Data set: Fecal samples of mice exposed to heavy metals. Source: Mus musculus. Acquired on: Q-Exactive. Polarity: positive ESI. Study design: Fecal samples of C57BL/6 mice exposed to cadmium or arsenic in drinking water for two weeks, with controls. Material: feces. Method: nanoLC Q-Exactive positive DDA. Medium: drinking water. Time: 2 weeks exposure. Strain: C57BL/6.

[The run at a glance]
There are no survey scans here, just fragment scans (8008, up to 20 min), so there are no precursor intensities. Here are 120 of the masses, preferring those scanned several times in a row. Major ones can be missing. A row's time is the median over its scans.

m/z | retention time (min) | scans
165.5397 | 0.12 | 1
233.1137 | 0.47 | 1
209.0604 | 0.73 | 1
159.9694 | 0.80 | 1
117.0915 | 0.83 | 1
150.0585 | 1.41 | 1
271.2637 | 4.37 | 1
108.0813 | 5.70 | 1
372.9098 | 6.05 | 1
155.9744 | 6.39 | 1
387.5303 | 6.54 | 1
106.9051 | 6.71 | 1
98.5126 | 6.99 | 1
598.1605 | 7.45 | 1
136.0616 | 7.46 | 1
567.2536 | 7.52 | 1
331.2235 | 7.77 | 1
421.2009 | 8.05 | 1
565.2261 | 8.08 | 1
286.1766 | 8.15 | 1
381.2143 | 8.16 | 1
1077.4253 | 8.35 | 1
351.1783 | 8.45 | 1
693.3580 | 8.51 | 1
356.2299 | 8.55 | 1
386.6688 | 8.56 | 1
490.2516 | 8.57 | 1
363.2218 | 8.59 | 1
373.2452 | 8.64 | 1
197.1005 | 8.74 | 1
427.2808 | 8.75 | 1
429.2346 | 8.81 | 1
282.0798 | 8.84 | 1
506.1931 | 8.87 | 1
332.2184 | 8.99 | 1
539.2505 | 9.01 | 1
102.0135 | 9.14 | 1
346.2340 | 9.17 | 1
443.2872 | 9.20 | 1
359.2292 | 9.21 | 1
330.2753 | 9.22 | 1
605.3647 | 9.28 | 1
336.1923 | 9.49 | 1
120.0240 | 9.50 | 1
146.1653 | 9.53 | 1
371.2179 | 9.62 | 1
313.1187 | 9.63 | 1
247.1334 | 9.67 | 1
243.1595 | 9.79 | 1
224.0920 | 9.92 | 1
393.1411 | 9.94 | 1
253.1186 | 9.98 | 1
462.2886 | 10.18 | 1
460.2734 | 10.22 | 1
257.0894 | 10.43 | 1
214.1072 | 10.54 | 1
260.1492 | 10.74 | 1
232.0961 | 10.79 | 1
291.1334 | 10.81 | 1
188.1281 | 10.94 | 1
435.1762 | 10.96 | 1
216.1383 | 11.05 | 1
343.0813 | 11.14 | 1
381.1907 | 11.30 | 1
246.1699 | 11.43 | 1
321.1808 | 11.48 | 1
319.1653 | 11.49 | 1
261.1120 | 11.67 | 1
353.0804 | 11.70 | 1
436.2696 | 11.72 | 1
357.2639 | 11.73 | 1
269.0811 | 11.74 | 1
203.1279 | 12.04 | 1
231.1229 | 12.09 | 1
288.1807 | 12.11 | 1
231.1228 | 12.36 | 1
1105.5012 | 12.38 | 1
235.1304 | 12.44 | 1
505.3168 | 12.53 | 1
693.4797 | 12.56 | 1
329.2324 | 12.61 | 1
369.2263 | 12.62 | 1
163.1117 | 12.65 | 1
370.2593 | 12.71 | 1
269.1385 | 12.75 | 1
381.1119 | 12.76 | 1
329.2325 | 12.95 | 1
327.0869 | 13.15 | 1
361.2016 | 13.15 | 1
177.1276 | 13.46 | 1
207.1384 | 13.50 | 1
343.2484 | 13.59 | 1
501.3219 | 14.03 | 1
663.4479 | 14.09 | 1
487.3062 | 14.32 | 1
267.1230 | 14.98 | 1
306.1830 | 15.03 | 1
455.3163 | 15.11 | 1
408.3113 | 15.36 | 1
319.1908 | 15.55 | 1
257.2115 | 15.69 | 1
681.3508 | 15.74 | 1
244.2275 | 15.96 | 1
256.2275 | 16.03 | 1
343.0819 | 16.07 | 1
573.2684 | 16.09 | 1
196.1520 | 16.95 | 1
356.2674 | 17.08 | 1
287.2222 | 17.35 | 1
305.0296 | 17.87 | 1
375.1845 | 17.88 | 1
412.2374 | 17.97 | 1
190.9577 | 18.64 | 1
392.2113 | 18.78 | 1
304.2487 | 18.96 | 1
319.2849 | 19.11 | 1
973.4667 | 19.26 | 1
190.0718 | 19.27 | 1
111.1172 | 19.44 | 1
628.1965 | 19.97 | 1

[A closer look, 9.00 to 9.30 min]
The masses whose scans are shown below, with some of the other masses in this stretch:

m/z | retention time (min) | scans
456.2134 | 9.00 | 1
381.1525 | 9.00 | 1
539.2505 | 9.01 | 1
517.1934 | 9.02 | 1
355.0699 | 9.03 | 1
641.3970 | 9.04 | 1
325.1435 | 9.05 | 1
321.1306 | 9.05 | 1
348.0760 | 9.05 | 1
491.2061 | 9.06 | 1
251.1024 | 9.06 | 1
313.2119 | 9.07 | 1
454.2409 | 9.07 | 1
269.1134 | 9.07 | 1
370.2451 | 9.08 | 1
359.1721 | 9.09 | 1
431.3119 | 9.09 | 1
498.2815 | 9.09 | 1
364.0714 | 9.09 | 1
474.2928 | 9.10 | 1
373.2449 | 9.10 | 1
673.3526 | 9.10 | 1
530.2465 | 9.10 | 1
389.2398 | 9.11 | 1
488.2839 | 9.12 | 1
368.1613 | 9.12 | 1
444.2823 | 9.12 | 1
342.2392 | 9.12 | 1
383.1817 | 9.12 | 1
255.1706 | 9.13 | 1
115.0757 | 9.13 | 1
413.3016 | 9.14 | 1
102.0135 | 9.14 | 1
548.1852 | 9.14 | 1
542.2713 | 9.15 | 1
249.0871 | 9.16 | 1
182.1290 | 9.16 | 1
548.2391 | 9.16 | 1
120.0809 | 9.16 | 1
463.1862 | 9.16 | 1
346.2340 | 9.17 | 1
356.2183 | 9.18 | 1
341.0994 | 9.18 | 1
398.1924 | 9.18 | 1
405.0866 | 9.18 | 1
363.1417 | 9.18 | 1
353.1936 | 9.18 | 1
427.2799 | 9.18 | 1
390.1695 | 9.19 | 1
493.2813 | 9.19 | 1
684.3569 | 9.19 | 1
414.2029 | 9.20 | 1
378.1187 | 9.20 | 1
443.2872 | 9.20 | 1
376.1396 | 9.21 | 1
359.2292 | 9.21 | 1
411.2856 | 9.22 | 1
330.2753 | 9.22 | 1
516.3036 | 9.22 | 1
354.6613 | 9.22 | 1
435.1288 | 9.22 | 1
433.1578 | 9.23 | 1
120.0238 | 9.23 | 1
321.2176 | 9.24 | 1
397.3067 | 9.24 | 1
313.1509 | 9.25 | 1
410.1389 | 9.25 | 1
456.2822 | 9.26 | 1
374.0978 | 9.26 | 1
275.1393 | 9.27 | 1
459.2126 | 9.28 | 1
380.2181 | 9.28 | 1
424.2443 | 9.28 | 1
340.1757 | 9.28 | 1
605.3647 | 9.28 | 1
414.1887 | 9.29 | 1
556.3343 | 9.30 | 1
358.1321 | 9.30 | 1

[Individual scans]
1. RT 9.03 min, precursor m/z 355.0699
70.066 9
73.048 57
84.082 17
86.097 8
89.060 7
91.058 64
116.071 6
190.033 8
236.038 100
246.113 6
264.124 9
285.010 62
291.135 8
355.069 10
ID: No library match. No confident formula. Small ions: 116.071 C5H10NO2+, 89.060 C4H9O2+, 86.097 C5H12N+, 84.082 C5H10N+, 70.066 C4H8N+. Possible markers: 84.082 (lysine or pipecolate immonium).

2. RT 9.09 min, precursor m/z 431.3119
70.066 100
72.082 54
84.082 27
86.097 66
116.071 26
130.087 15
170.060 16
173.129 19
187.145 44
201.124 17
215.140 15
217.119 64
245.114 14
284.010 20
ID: Ion formula probably C22H43N2O6+.
Fragment ions:
  70.066 = C4H8N+
  72.082 = C4H10N+
  84.082 = C5H10N+
  86.097 = C5H12N+
  116.071 = C5H10NO2+
  130.087 = C6H12NO2+
  170.060 = C11H8NO+
  173.129 = C8H17N2O2+
  187.145 = C9H19N2O2+
  201.124 = C9H17N2O3+
  215.140 = C10H19N2O3+
  217.119 = C9H17N2O4+
  245.114 = C10H17N2O5+ (C12H26O lost)

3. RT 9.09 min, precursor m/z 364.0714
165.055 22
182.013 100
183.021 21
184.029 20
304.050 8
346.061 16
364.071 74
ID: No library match. No confident formula. Neutral losses: H2O to 346.061.

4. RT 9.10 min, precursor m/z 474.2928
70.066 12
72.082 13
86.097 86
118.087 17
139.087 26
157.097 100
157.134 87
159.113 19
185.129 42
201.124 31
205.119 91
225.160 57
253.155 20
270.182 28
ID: Ion C21H40N5O7+, likely [M+H]+ of C21H39N5O7; structure open.
Fragment ions:
  70.066 = C4H8N+
  72.082 = C4H10N+
  86.097 = C5H12N+
  118.087 = C5H12NO2+
  139.087 = C7H11N2O+
  157.097 = C7H13N2O2+
  157.134 = C8H17N2O+
  159.113 = C7H15N2O2+
  185.129 = C9H17N2O2+
  201.124 = C9H17N2O3+
  205.119 = C8H17N2O4+
  225.160 = C12H21N2O2+
  253.155 = C13H21N2O3+
  270.182 = C13H24N3O3+

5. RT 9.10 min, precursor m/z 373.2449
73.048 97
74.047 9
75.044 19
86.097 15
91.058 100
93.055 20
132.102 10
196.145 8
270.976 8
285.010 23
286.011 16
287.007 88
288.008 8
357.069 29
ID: Ion formula C17H33N4O5+; adduct and structure open. A better scan would help confirm this. Some main peaks are unassigned, so the spectrum may be mixed.

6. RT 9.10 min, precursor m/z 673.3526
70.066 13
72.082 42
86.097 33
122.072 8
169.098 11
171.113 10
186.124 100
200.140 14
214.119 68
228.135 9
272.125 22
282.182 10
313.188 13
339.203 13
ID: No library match. No confident formula. Small ions: 122.072 C6H8N3+, 86.097 C5H12N+, 72.082 C4H10N+, 70.066 C4H8N+. Possible markers: 86.097 (leucine or isoleucine immonium).

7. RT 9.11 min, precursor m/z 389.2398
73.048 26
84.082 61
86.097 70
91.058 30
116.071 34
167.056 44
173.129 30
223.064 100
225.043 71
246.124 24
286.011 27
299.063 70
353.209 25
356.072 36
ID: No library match. No confident formula. Small ions: 116.071 C5H10NO2+, 86.097 C5H12N+, 84.082 C5H10N+. Possible markers: 86.097 (leucine or isoleucine immonium), 84.082 (lysine or pipecolate immonium).

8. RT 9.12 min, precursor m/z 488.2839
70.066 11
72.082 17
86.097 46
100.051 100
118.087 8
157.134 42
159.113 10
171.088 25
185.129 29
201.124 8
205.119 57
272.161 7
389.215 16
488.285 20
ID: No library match. No confident formula. Small ions: 171.088 C6H11N4O2+, 118.087 C5H12NO2+, 100.051 C3H6N3O+, 86.097 C5H12N+, 72.082 C4H10N+, 70.066 C4H8N+. Possible markers: 86.097 (leucine or isoleucine immonium).

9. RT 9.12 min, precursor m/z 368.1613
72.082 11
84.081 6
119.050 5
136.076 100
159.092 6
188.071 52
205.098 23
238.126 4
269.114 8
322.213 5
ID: Likely YW dipeptide, NC(Cc1ccc(O)cc1)C(=O)NC(Cc1c[nH]c2ccccc12)C(=O)O or a close isomer (C20H21N3O4, [M+H]+). Class: Carboxylic acids and derivatives.
Fragment ions:
  72.082 = C4H10N+
  84.081 = C5H10N+
  119.050 = C8H7O+
  136.076 = C8H10NO+
  159.092 = C10H11N2+
  188.071 = C11H10NO2+ (C9H12N2O2 lost)
  205.098 = C11H13N2O2+ (C9H9NO2 lost)

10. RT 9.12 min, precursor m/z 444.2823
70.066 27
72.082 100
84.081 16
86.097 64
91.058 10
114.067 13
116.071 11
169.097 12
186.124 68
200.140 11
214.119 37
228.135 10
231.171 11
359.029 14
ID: Ion C20H38N5O6+, likely [M+H]+ of C20H37N5O6; structure open.
Fragment ions:
  70.066 = C4H8N+
  72.082 = C4H10N+
  84.081 = C5H10N+
  86.097 = C5H12N+
  114.067 = C4H8N3O+
  116.071 = C5H10NO2+
  169.097 = C8H13N2O2+
  186.124 = C8H16N3O2+
  200.140 = C9H18N3O2+
  214.119 = C9H16N3O3+
  228.135 = C10H18N3O3+
  231.171 = C11H23N2O3+

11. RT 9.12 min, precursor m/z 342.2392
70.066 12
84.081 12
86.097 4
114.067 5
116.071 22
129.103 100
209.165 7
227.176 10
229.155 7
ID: Ion C17H32N3O4+, likely [M+H]+ of C17H31N3O4; structure open.
Possible structures for C17H31N3O4 [M+H]+ (probability):
  Ile-Ile-Pro, CCC(C)C(N)C(=O)NC(C(=O)N1CCCC1C(=O)O)C(C)CC: 9%
  Ile-Leu-Pro, CCC(C)C(N)C(=O)NC(CC(C)C)C(=O)N1CCCC1C(=O)O: 5%
  Leu-Ile-Pro, CCC(C)C(NC(=O)C(N)CC(C)C)C(=O)N1CCCC1C(=O)O: 5%
  Leu-Leu-Pro, CC(C)CC(N)C(=O)NC(CC(C)C)C(=O)N1CCCC1C(=O)O: 4%
  not listed: 77%
Fragment ions:
  70.066 = C4H8N+
  84.081 = C5H10N+
  86.097 = C5H12N+
  114.067 = C4H8N3O+
  116.071 = C5H10NO2+
  129.103 = C6H13N2O+
  209.165 = C12H21N2O+ (C5H11NO3 lost)
  227.176 = C12H23N2O2+ (C5H9NO2 lost)
  229.155 = C11H21N2O3+ (C6H11NO lost)

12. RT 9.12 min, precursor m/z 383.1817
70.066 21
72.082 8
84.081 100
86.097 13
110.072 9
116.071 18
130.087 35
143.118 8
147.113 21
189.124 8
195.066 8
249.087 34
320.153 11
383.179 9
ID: Ion formula probably C18H27N2O7+. Class: Carboxylic acids and derivatives. A better scan would help confirm this.
Fragment ions:
  70.066 = C4H8N+
  72.082 = C4H10N+
  84.081 = C5H10N+
  86.097 = C5H12N+
  116.071 = C5H10NO2+
  130.087 = C6H12NO2+
  143.118 = C7H15N2O+
  147.113 = C6H15N2O2+
  189.124 = C8H17N2O3+ (C10H10O4 lost)
  195.066 = C10H11O4+ (C8H16N2O3 lost)
  249.087 = C12H13N2O4+ (C6H14O3 lost)
  383.179 = C18H27N2O7+ precursor

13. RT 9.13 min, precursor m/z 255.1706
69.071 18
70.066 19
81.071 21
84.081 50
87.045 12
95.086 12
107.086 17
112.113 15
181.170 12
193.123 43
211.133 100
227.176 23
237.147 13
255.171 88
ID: Ion formula C13H23N2O3+; adduct and structure open. A better scan would help confirm this.
Fragment ions:
  69.071 = C5H9+ (C8H14N2O3 lost)
  70.066 = C4H8N+ (C9H15NO3 lost)
  81.071 = C6H9+ (C7H14N2O3 lost)
  84.081 = C5H10N+ (C8H13NO3 lost)
  87.045 = C4H7O2+ (C9H16N2O lost)
  95.086 = C7H11+ (C6H12N2O3 lost)
  107.086 = C8H11+ (C5H12N2O3 lost)
  112.113 = C7H14N+ (C6H9NO3 lost)
  181.170 = C11H21N2+ (C2H2O3 lost)
  193.123 = C12H17O2+ (CH6N2O lost)
  211.133 = C12H19O3+ (CH4N2 lost)
  227.176 = C12H23N2O2+ (CO lost)
  255.171 = C13H23N2O3+ precursor

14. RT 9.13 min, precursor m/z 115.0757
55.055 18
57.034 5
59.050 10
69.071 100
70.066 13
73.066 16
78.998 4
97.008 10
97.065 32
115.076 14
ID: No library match. No confident formula. Neutral losses: H2O to 97.065, C2H2O to 73.066, CH2O2 to 69.071, C2H4O2 to 55.055. Small ions: 97.065 C6H9O+, 73.066 C4H9O+, 70.066 C4H8N+, 69.071 C5H9+, 59.050 C3H7O+, 55.055 C4H7+.

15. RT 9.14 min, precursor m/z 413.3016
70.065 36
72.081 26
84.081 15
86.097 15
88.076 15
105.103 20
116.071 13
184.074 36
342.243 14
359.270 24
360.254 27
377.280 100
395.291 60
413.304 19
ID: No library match. No confident formula. Neutral losses: 3 H2O to 359.270. Small ions: 116.071 C5H10NO2+, 105.103 C4H13N2O+, 88.076 C4H10NO+, 86.097 C5H12N+, 84.081 C5H10N+, 72.081 C4H10N+, 70.065 C4H8N+. Possible markers: 70.065 (proline immonium).

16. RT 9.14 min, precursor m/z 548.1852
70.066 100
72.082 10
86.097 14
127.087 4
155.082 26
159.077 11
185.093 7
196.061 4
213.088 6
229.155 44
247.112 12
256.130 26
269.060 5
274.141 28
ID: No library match. No confident formula. Small ions: 159.077 C6H11N2O3+, 86.097 C5H12N+, 72.082 C4H10N+, 70.066 C4H8N+. Possible markers: 70.066 (proline immonium).

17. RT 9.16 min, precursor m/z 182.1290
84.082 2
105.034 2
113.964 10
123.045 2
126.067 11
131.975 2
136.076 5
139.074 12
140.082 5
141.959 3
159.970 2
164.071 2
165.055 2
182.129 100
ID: Ion C9H16N3O+, likely [M+H]+ of C9H15N3O; structure open.
Fragment ions:
  84.082 = C5H10N+ (C4H6N2O lost)
  126.067 = C5H8N3O+ (C4H8 lost)
  136.076 = C8H10NO+ (CH6N2 lost)
  139.074 = C6H9N3O+•
  140.082 = C6H10N3O+ (C3H6 lost)
  182.129 = C9H16N3O+ precursor

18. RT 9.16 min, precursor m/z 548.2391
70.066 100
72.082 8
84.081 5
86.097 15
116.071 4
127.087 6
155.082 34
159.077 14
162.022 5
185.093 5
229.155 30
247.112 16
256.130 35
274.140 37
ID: Ion formula probably C22H38N5O9S+.
Fragment ions:
  70.066 = C4H8N+
  72.082 = C4H10N+
  84.081 = C5H10N+
  86.097 = C5H12N+
  116.071 = C5H10NO2+
  127.087 = C6H11N2O+
  155.082 = C7H11N2O2+
  159.077 = C6H11N2O3+
  162.022 = C5H8NO3S+
  185.093 = C8H13N2O3+
  229.155 = C11H21N2O3+
  256.130 = C11H18N3O4+
  274.140 = C11H20N3O5+

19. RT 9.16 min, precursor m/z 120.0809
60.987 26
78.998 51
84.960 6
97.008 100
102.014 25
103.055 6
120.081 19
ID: Ion formula probably C8H10N+. A better scan would help confirm this.

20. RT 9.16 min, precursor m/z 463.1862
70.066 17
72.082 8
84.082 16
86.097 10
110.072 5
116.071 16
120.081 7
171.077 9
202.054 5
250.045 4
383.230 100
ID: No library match. Ranked ion formulas (unconfirmed): C18H31N4O8S+, score 0.12. Neutral losses: SO3 to 383.230. Small ions: 171.077 C7H11N2O3+, 120.081 C8H10N+, 116.071 C5H10NO2+, 86.097 C5H12N+, 84.082 C5H10N+, 72.082 C4H10N+, 70.066 C4H8N+. Possible markers: 84.082 (lysine or pipecolate immonium), 70.066 (proline immonium).

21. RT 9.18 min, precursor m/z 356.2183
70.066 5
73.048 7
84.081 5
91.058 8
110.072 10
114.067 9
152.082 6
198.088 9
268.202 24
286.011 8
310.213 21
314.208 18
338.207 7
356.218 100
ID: [M+H]+ of C17H29N3O5; best candidate, uncertain: N(alpha)-acetyl-N(tele)-(1,4-dihydroxynonan-3-yl)-histidine, CCCCCC(O)C(CCO)n1cnc(CC(NC(C)=O)C(=O)O)c1. Class: Carboxylic acids and derivatives.
Possible structures for C17H29N3O5 [M+H]+ (probability):
  N(alpha)-acetyl-N(tele)-(1,4-dihydroxynonan-3-yl)-histidine, CCCCCC(O)C(CCO)n1cnc(CC(NC(C)=O)C(=O)O)c1: 54%
  not listed: 46%
Fragment ions:
  70.066 = C4H8N+
  84.081 = C5H10N+
  110.072 = C5H8N3+
  114.067 = C4H8N3O+
  152.082 = C7H10N3O+
  198.088 = C8H12N3O3+ (C9H18O2 lost)
  268.202 = C14H26N3O2+ (C3H4O3 lost)
  310.213 = C16H28N3O3+ (CH2O2 lost)
  314.208 = C15H28N3O4+ (C2H2O lost)
  356.218 = C17H30N3O5+ precursor

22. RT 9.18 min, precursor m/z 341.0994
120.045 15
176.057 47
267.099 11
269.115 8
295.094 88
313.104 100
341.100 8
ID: Ion formula C15H13N6O4+; adduct and structure open.
Fragment ions:
  120.045 = C7H6NO+
  176.057 = C7H6N5O+ (C8H7NO3 lost)
  267.099 = C13H11N6O+ (C2H2O3 lost)
  269.115 = C13H13N6O+ (C2O3 lost)
  295.094 = C14H11N6O2+ (CH2O2 lost)
  341.100 = C15H13N6O4+ precursor

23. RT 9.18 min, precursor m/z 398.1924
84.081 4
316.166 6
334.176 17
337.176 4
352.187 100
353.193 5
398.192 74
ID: Ion formula probably C18H28N3O7+.

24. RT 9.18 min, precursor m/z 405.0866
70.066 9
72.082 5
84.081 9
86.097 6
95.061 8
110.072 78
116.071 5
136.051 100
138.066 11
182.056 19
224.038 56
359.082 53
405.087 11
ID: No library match. Ranked ion formulas (unconfirmed): C17H17N4O6S+, score 0.64; C20H14ClN6O2+, score 0.16. Top candidate: [M+H]+ of C17H16N4O6S. Under C17H17N4O6S+: fragment formulas: 359.082 C16H15N4O4S+, 182.056 C7H8N3O3+, 138.066 C6H8N3O+, 136.051 C6H6N3O+, 116.071 C5H10NO2+, 110.072 C5H8N3+, 95.061 C5H7N2+, 84.081 C5H10N+, 72.082 C4H10N+, 70.066 C4H8N+. Neutral losses: CH2O2 to 359.082.

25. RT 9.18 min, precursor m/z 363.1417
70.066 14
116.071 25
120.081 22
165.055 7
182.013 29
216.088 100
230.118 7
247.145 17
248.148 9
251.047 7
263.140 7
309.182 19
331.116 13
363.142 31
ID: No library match. No confident formula. Neutral losses: CH4O to 331.116. Small ions: 120.081 C8H10N+, 116.071 C5H10NO2+, 70.066 C4H8N+. Possible markers: 120.081 (phenylalanine immonium).

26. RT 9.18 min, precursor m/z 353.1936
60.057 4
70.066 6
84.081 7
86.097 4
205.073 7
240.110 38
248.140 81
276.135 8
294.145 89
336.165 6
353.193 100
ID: Ion formula probably C15H25N6O4+.
Fragment ions:
  70.066 = C4H8N+
  84.081 = C5H10N+
  86.097 = C5H12N+
  205.073 = C9H9N4O2+ (C6H16N2O2 lost)
  240.110 = C9H14N5O3+ (C6H11NO lost)
  248.140 = C13H18N3O2+ (C2H7N3O2 lost)
  276.135 = C14H18N3O3+ (CH7N3O lost)
  294.145 = C14H20N3O4+ (CH5N3 lost)
  353.193 = C15H25N6O4+ precursor

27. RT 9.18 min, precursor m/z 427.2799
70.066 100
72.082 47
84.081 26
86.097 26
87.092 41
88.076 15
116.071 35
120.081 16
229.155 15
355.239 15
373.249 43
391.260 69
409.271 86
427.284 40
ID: Ion formula probably C22H39N2O6+.
Fragment ions:
  70.066 = C4H8N+
  72.082 = C4H10N+
  84.081 = C5H10N+
  86.097 = C5H12N+
  87.092 = C4H11N2+
  88.076 = C4H10NO+
  116.071 = C5H10NO2+
  120.081 = C8H10N+
  229.155 = C11H21N2O3+ (C11H18O3 lost)
  355.239 = C22H31N2O2+
  373.249 = C22H33N2O3+ (3 H2O lost)
  391.260 = C22H35N2O4+ (2 H2O lost)
  409.271 = C22H37N2O5+ (H2O lost)
  427.284 = C22H39N2O6+ precursor

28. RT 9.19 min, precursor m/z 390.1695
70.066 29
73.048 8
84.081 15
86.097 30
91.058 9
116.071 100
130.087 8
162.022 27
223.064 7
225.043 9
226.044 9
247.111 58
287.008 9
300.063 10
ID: Ion C16H28N3O6S+, likely [M+H]+ of C16H27N3O6S; structure open. Class: Carboxylic acids and derivatives.
Fragment ions:
  70.066 = C4H8N+
  84.081 = C5H10N+
  86.097 = C5H12N+
  91.058 = C4H11S+
  116.071 = C5H10NO2+
  130.087 = C6H12NO2+
  162.022 = C5H8NO3S+
  223.064 = C8H15O5S+ (C8H13N3O lost)
  225.043 = C7H13O6S+ (C9H15N3 lost)
  247.111 = C10H19N2O3S+ (C6H9NO3 lost)

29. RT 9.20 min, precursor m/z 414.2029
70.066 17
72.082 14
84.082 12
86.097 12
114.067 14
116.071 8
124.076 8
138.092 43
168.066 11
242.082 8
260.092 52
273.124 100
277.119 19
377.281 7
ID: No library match. Ranked ion formulas (unconfirmed): C22H28N3O5+, score 0.57. Top candidate: [M+H]+ of C22H27N3O5. Under C22H28N3O5+: assigned product ions: 277.119 C14H17N2O4+, 273.124 C15H17N2O3+, 260.092 C14H14NO4+, 242.082 C14H12NO3+, 168.066 C8H10NO3+, 138.092 C8H12NO+, 124.076 C7H10NO+, 116.071 C5H10NO2+, 114.067 C4H8N3O+, 86.097 C5H12N+, 84.082 C5H10N+, 72.082 C4H10N+, 70.066 C4H8N+.

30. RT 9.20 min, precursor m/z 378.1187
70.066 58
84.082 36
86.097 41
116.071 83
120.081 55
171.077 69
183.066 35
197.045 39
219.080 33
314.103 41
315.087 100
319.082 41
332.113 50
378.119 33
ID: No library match. No confident formula. Neutral losses: CH2O2 + H2O to 314.103. Small ions: 171.077 C7H11N2O3+, 120.081 C8H10N+, 116.071 C5H10NO2+, 86.097 C5H12N+, 84.082 C5H10N+, 70.066 C4H8N+. Possible markers: 120.081 (phenylalanine immonium), 86.097 (leucine or isoleucine immonium), 84.082 (lysine or pipecolate immonium).

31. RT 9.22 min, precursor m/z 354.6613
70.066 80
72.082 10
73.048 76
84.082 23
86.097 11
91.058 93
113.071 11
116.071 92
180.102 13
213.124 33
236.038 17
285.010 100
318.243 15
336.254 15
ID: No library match. No confident formula. Small ions: 116.071 C5H10NO2+, 113.071 C5H9N2O+, 86.097 C5H12N+, 84.082 C5H10N+, 72.082 C4H10N+, 70.066 C4H8N+. Possible markers: 84.082 (lysine or pipecolate immonium), 70.066 (proline immonium).

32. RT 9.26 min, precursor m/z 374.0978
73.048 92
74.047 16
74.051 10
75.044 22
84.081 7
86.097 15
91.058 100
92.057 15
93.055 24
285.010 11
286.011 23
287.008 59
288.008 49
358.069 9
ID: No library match. No confident formula. Small ions: 93.055 C3H9O3+, 86.097 C5H12N+, 84.081 C5H10N+, 75.044 C3H7O2+.

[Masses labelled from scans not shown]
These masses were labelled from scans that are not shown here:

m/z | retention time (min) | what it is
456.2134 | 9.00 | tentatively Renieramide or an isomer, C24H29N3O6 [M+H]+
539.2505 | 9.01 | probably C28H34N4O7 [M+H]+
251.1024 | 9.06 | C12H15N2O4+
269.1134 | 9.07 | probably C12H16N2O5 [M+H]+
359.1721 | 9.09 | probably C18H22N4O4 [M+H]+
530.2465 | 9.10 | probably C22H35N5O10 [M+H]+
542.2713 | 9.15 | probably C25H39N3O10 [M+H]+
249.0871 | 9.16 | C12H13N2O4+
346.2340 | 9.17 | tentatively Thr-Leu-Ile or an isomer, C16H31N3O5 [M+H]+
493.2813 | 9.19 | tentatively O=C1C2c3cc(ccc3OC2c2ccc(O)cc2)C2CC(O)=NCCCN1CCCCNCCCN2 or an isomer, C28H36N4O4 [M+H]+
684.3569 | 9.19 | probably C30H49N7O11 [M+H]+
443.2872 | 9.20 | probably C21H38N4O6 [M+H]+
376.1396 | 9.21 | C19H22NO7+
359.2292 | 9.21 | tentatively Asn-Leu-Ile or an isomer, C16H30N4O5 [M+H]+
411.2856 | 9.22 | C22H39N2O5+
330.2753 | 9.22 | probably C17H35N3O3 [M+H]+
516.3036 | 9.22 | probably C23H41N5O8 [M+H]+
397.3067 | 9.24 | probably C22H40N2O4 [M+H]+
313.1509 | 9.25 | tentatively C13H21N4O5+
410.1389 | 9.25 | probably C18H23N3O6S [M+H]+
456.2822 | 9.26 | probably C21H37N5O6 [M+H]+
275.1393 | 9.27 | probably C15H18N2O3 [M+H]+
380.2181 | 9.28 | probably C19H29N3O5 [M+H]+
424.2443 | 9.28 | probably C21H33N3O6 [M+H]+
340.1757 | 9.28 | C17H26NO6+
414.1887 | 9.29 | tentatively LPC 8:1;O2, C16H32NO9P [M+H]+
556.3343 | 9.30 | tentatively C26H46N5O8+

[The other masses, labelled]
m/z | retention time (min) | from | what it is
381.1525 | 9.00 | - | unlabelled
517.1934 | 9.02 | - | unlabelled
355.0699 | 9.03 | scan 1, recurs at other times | unlabelled (perhaps background, or a peak's tail)
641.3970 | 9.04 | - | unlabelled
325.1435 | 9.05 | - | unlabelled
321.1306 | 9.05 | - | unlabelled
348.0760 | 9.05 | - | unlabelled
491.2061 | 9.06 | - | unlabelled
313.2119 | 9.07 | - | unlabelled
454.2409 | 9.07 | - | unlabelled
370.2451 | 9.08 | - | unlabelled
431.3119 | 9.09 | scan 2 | tentatively C22H43N2O6+
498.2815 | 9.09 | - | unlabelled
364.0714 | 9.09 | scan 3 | unlabelled
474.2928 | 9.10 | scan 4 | probably C21H39N5O7 [M+H]+
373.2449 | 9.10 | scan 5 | probably C17H33N4O5+ (the spectrum may be mixed)
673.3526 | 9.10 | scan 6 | unlabelled
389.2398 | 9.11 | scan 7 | unlabelled
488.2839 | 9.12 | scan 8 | unlabelled
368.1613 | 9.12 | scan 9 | likely YW dipeptide or an isomer, C20H21N3O4 [M+H]+
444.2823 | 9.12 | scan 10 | probably C20H37N5O6 [M+H]+
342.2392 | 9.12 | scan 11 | probably C17H31N3O4 [M+H]+
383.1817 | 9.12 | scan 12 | tentatively C18H27N2O7+
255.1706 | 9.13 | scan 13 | probably C13H23N2O3+
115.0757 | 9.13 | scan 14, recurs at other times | unlabelled (perhaps background, or a peak's tail)
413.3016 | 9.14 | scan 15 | unlabelled
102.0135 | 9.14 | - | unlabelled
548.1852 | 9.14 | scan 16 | unlabelled
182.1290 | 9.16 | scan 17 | probably C9H15N3O [M+H]+
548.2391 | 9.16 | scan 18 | tentatively C22H38N5O9S+
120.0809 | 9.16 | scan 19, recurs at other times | tentatively C8H10N+ (perhaps background, or a peak's tail)
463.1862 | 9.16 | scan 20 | unlabelled
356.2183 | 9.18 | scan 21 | tentatively N(alpha)-acetyl-N(tele)-(1,4-dihydroxynonan-3-yl)-histidine, C17H29N3O5 [M+H]+
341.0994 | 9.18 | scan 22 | C15H13N6O4+
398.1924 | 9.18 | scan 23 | tentatively C18H28N3O7+
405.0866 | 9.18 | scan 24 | unlabelled
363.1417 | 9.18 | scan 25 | unlabelled
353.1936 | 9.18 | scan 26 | tentatively C15H25N6O4+
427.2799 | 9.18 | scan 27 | tentatively C22H39N2O6+
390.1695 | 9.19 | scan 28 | probably C16H27N3O6S [M+H]+
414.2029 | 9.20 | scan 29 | unlabelled
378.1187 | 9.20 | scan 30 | unlabelled
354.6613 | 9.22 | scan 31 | unlabelled
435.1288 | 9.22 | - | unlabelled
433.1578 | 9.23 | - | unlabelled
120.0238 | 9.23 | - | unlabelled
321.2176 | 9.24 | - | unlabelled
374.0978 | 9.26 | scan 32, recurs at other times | unlabelled (perhaps background, or a peak's tail)
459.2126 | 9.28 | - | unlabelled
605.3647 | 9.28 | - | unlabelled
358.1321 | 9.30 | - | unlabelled